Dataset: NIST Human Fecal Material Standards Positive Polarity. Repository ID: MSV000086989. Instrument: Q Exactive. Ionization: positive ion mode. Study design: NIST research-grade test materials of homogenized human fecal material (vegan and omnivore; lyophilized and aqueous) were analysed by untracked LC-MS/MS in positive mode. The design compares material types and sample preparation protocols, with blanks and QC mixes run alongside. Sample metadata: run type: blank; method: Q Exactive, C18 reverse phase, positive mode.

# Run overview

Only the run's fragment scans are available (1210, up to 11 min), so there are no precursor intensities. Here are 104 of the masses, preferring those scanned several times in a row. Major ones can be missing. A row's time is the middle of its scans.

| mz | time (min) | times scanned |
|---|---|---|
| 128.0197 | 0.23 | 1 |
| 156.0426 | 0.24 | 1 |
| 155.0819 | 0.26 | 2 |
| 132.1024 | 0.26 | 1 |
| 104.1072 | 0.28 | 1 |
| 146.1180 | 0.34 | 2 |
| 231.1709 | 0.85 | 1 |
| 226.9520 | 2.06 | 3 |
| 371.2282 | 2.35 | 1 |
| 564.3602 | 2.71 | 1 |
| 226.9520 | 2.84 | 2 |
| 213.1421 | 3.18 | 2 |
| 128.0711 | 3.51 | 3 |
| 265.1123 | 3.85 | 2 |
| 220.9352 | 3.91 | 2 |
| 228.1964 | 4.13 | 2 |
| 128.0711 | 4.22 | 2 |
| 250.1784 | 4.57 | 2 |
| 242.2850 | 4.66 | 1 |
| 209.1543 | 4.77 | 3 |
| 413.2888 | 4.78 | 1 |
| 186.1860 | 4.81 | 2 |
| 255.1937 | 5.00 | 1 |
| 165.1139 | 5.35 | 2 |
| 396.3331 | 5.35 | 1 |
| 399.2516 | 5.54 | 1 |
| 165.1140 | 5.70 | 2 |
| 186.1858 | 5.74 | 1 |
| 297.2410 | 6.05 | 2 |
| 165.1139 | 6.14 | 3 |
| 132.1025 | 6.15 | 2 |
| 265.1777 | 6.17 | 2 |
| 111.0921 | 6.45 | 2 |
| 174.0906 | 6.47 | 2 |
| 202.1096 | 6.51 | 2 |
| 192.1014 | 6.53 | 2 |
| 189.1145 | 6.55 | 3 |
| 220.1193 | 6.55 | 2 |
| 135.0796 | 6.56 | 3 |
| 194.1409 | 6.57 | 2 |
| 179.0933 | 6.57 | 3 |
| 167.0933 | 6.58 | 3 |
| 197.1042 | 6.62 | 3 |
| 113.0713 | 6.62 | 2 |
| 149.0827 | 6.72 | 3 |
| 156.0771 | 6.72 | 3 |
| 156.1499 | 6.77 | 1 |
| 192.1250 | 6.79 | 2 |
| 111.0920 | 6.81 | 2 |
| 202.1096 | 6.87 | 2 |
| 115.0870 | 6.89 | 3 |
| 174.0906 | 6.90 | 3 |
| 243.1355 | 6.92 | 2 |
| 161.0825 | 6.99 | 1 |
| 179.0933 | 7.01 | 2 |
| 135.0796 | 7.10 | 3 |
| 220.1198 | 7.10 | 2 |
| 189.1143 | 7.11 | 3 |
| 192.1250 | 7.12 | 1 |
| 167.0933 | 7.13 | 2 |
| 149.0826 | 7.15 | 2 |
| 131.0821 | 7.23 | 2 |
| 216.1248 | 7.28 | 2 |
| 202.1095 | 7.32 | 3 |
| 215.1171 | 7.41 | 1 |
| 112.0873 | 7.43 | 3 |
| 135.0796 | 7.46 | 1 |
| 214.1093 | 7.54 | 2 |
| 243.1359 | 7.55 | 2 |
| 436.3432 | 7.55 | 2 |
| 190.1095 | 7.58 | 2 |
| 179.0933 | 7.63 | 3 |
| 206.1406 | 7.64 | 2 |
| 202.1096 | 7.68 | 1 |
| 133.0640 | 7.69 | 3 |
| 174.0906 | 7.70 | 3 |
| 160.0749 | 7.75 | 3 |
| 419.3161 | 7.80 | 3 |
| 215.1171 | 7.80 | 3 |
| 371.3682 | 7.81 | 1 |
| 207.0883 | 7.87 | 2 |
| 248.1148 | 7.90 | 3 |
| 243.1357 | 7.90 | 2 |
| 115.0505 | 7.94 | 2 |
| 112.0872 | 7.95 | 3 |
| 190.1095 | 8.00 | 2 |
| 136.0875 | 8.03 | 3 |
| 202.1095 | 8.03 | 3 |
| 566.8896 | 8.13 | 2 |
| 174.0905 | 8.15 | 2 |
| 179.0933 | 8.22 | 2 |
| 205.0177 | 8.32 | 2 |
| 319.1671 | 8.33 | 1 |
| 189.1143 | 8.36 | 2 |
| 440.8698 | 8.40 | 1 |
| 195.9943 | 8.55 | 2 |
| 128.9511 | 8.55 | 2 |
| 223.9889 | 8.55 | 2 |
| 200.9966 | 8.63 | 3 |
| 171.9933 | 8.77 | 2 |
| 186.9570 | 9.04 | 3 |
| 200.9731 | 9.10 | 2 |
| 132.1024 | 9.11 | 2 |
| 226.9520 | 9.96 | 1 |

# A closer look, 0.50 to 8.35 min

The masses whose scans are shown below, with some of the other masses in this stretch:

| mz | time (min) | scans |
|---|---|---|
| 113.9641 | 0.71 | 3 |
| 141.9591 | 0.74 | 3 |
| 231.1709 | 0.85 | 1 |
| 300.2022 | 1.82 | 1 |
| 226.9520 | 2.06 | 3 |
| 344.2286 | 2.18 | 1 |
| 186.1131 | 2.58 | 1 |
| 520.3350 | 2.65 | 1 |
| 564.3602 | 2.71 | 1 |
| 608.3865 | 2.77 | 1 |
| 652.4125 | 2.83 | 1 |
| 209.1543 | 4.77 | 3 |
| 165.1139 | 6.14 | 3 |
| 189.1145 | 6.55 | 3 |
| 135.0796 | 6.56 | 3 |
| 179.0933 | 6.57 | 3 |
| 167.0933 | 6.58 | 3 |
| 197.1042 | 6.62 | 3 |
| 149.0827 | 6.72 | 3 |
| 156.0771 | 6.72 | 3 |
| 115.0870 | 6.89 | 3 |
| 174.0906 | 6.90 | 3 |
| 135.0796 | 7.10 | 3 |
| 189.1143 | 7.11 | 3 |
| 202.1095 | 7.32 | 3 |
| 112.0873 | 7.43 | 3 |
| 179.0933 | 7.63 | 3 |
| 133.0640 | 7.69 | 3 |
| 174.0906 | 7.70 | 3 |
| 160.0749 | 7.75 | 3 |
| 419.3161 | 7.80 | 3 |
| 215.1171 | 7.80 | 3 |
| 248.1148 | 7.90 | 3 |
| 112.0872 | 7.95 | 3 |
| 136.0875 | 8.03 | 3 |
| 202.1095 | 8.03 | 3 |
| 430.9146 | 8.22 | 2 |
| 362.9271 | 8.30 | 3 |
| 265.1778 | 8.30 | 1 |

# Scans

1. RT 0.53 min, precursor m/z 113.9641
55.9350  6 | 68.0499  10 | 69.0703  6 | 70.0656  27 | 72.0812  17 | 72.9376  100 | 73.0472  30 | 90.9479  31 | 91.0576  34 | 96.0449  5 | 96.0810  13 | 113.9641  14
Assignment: Reads as iron adduct ion (FeC2H4NO+).

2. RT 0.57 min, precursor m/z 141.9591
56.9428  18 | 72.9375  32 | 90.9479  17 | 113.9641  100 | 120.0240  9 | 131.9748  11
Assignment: Likely inorganic or metal-containing ion.

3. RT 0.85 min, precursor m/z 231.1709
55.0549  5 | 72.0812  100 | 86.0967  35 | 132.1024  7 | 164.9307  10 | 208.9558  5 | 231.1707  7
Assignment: Ion C11H23N2O3+, likely [M+H]+ of C11H22N2O3; structure open. Likely class: Carboxylic acids and derivatives.
Fragment ions:
- 55.0549 C4H7+ (C7H16N2O3 lost)
- 72.0812 C4H10N+ (C7H13NO3 lost)
- 86.0967 C5H12N+ (C6H11NO3 lost)
- 132.1024 C6H14NO2+ (C5H9NO lost)
- 231.1707 C11H23N2O3+ (precursor)
Possible structures for C11H22N2O3 [M+H]+ (probability):
- Valylleucine, CC(C)CC(NC(=O)C(N)C(C)C)C(=O)O: 0.08
- ValylIsoleucine, CCC(C)C(NC(=O)C(N)C(C)C)C(=O)O: 0.05
- not listed: 0.87

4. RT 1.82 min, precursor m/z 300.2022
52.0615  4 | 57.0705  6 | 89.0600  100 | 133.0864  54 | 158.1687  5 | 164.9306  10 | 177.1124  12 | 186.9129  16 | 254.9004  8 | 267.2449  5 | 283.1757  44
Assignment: C12H26O7, seen as [M+NH4]+; assigned to Hexaethylene glycol, OCCOCCOCCOCCOCCOCCO. Likely class: Organooxygen compounds.
Fragment ions:
- 57.0705 C4H9+
- 89.0600 C4H9O2+ (piece *CCOCCO)
- 133.0864 C6H13O3+ (piece *CCOCCOCCO)
- 283.1757 C12H27O7+ (NH3 lost)
Possible structures for C12H26O7 [M+NH4]+ (probability):
- Hexaethylene glycol, OCCOCCOCCOCCOCCOCCO: 0.96
- not listed: 0.04

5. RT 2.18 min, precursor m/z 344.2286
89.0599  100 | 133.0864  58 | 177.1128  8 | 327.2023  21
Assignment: C14H30O8, seen as [M+NH4]+; assigned to heptaethylene glycol, OCCOCCOCCOCCOCCOCCOCCO. Likely class: Organooxygen compounds.
Fragment ions:
- 89.0599 C4H9O2+ (piece *CCOCCO)
- 133.0864 C6H13O3+ (piece *CCOCCOCCO)
- 177.1128 C8H17O4+ (piece *CCOCCOCCOCCO)
- 327.2023 C14H31O8+ (NH3 lost)
Possible structures for C14H30O8 [M+NH4]+ (probability):
- heptaethylene glycol, OCCOCCOCCOCCOCCOCCOCCO: 0.96
- not listed: 0.04

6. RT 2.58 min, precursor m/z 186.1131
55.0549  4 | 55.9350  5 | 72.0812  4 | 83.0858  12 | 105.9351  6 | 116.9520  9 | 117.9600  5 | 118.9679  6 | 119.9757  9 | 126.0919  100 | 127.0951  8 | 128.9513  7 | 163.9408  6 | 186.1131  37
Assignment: Ion C9H16NO3+, likely [M+H]+ of C9H15NO3; structure open.
Fragment ions:
- 55.0549 C4H7+ (C5H9NO3 lost)
- 72.0812 C4H10N+ (C5H6O3 lost)
- 83.0858 C6H11+ (C3H5NO3 lost)
- 126.0919 C7H12NO+ (C2H4O2 lost)
- 186.1131 C9H16NO3+ (precursor)

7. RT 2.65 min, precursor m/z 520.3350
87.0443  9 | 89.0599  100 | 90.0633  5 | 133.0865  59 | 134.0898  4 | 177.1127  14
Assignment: Putatively undecaethylene glycol (C22H46O12, [M+NH4]+): OCCOCCOCCOCCOCCOCCOCCOCCOCCOCCOCCO.
Fragment ions:
- 87.0443 C4H7O2+
- 89.0599 C4H9O2+ (piece *CCOCCO)
- 133.0865 C6H13O3+ (piece *CCOCCOCCO)
- 177.1127 C8H17O4+ (piece *CCOCCOCCOCCO)

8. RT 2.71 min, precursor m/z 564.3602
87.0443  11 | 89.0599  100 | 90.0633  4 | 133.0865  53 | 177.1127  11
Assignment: C24H50O13, seen as [M+NH4]+. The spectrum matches dodecaethylene glycol, OCCOCCOCCOCCOCCOCCOCCOCCOCCOCCOCCOCCO (MSI level 2). Belongs to Organic oxygen compounds / Organooxygen compounds.
Fragment ions:
- 87.0443 C4H7O2+
- 89.0599 C4H9O2+ (piece *CCOCCO)
- 133.0865 C6H13O3+ (piece *CCOCCOCCO)
- 177.1127 C8H17O4+ (piece *CCOCCOCCOCCO)

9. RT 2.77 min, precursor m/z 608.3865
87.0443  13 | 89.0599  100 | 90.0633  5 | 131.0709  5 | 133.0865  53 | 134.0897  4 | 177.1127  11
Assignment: Level 3: C26H54O14 | [M+NH4]+ | HO-PEG13-OH or isomer | OCCOCCOCCOCCOCCOCCOCCOCCOCCOCCOCCOCCOCCO.
Fragment ions:
- 87.0443 C4H7O2+
- 89.0599 C4H9O2+
- 133.0865 C6H13O3+
- 177.1127 C8H17O4+

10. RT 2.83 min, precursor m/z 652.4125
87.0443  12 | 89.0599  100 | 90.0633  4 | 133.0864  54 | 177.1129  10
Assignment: [M+NH4]+ of C28H58O15. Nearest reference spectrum HO-PEG14-OH, OCCOCCOCCOCCOCCOCCOCCOCCOCCOCCOCCOCCOCCOCCO; the fit is partial, so an isomer is as likely.
Fragment ions:
- 87.0443 C4H7O2+
- 89.0599 C4H9O2+
- 133.0864 C6H13O3+
- 177.1129 C8H17O4+

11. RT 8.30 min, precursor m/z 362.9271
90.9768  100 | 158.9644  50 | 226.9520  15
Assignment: Likely salt cluster ion.

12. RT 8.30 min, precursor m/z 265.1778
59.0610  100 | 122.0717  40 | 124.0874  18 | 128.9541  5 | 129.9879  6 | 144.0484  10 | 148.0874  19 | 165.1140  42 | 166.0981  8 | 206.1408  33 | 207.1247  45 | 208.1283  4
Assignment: Best ion formula, uncertain: C12H21N6O+. This ion alone may not settle the call.
Fragment ions:
- 59.0610 C2H7N2+
- 122.0717 C6H8N3+ (C6H13N3O lost)
- 124.0874 C6H10N3+ (C6H11N3O lost)
- 148.0874 C8H10N3+ (C4H11N3O lost)
- 165.1140 C8H13N4+ (C4H8N2O lost)
- 166.0981 C8H12N3O+ (C4H9N3 lost)
- 206.1408 C10H16N5+ (C2H5NO lost)
- 207.1247 C10H15N4O+ (C2H6N2 lost)

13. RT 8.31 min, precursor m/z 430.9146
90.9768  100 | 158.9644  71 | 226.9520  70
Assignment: Likely salt cluster ion.

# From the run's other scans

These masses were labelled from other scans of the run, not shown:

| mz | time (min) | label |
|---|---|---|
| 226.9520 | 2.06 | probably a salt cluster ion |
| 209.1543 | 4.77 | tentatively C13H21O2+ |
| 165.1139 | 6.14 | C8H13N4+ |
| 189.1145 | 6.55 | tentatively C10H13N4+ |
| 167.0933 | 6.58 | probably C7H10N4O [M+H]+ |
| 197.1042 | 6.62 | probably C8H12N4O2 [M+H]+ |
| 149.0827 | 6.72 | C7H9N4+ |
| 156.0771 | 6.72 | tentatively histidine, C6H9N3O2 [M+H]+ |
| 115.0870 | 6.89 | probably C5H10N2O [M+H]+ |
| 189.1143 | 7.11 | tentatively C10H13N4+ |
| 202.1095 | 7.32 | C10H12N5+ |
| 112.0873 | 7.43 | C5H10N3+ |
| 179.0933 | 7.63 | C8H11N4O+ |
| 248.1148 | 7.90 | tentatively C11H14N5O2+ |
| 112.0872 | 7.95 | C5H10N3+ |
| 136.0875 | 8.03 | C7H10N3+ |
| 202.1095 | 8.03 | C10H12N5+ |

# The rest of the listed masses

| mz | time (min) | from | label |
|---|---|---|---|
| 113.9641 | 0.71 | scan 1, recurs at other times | probably an iron adduct ion (perhaps background, or a peak's tail) |
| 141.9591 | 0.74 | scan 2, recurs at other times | probably an inorganic or metal-containing ion (perhaps background, or a peak's tail) |
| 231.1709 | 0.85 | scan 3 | probably C11H22N2O3 [M+H]+ |
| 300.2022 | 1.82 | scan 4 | Hexaethylene glycol, C12H26O7 [M+NH4]+, usually a lab contaminant |
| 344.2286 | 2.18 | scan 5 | heptaethylene glycol, C14H30O8 [M+NH4]+, usually a lab contaminant |
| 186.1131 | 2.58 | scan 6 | probably C9H15NO3 [M+H]+ |
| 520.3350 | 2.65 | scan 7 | putatively undecaethylene glycol, C22H46O12 [M+NH4]+, usually a lab contaminant |
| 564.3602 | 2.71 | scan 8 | putatively dodecaethylene glycol, C24H50O13 [M+NH4]+, usually a lab contaminant |
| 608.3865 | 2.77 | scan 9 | tentatively HO-PEG13-OH or an isomer, C26H54O14 [M+NH4]+, usually a lab contaminant |
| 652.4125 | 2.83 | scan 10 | tentatively HO-PEG14-OH or an isomer, C28H58O15 [M+NH4]+, usually a lab contaminant |
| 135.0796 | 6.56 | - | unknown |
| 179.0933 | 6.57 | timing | probably [M+H-H2O]+ of the molecule that gives 197.1042 (C8H12N4O2) |
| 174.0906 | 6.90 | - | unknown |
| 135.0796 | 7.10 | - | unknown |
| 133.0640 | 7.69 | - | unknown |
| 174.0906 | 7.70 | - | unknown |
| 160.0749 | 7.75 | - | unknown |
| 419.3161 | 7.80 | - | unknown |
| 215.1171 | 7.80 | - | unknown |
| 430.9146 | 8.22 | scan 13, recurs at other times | probably a salt cluster ion (perhaps background, or a peak's tail) |
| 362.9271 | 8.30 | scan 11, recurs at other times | probably a salt cluster ion (perhaps background, or a peak's tail) |
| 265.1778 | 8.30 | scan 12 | tentatively C12H21N6O+ |

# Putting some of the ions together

- At 6.62 min, 2 masses probably come from one molecule, C8H12N4O2: 197.1042 [M+H]+ and 179.0933 [M+H-H2O]+.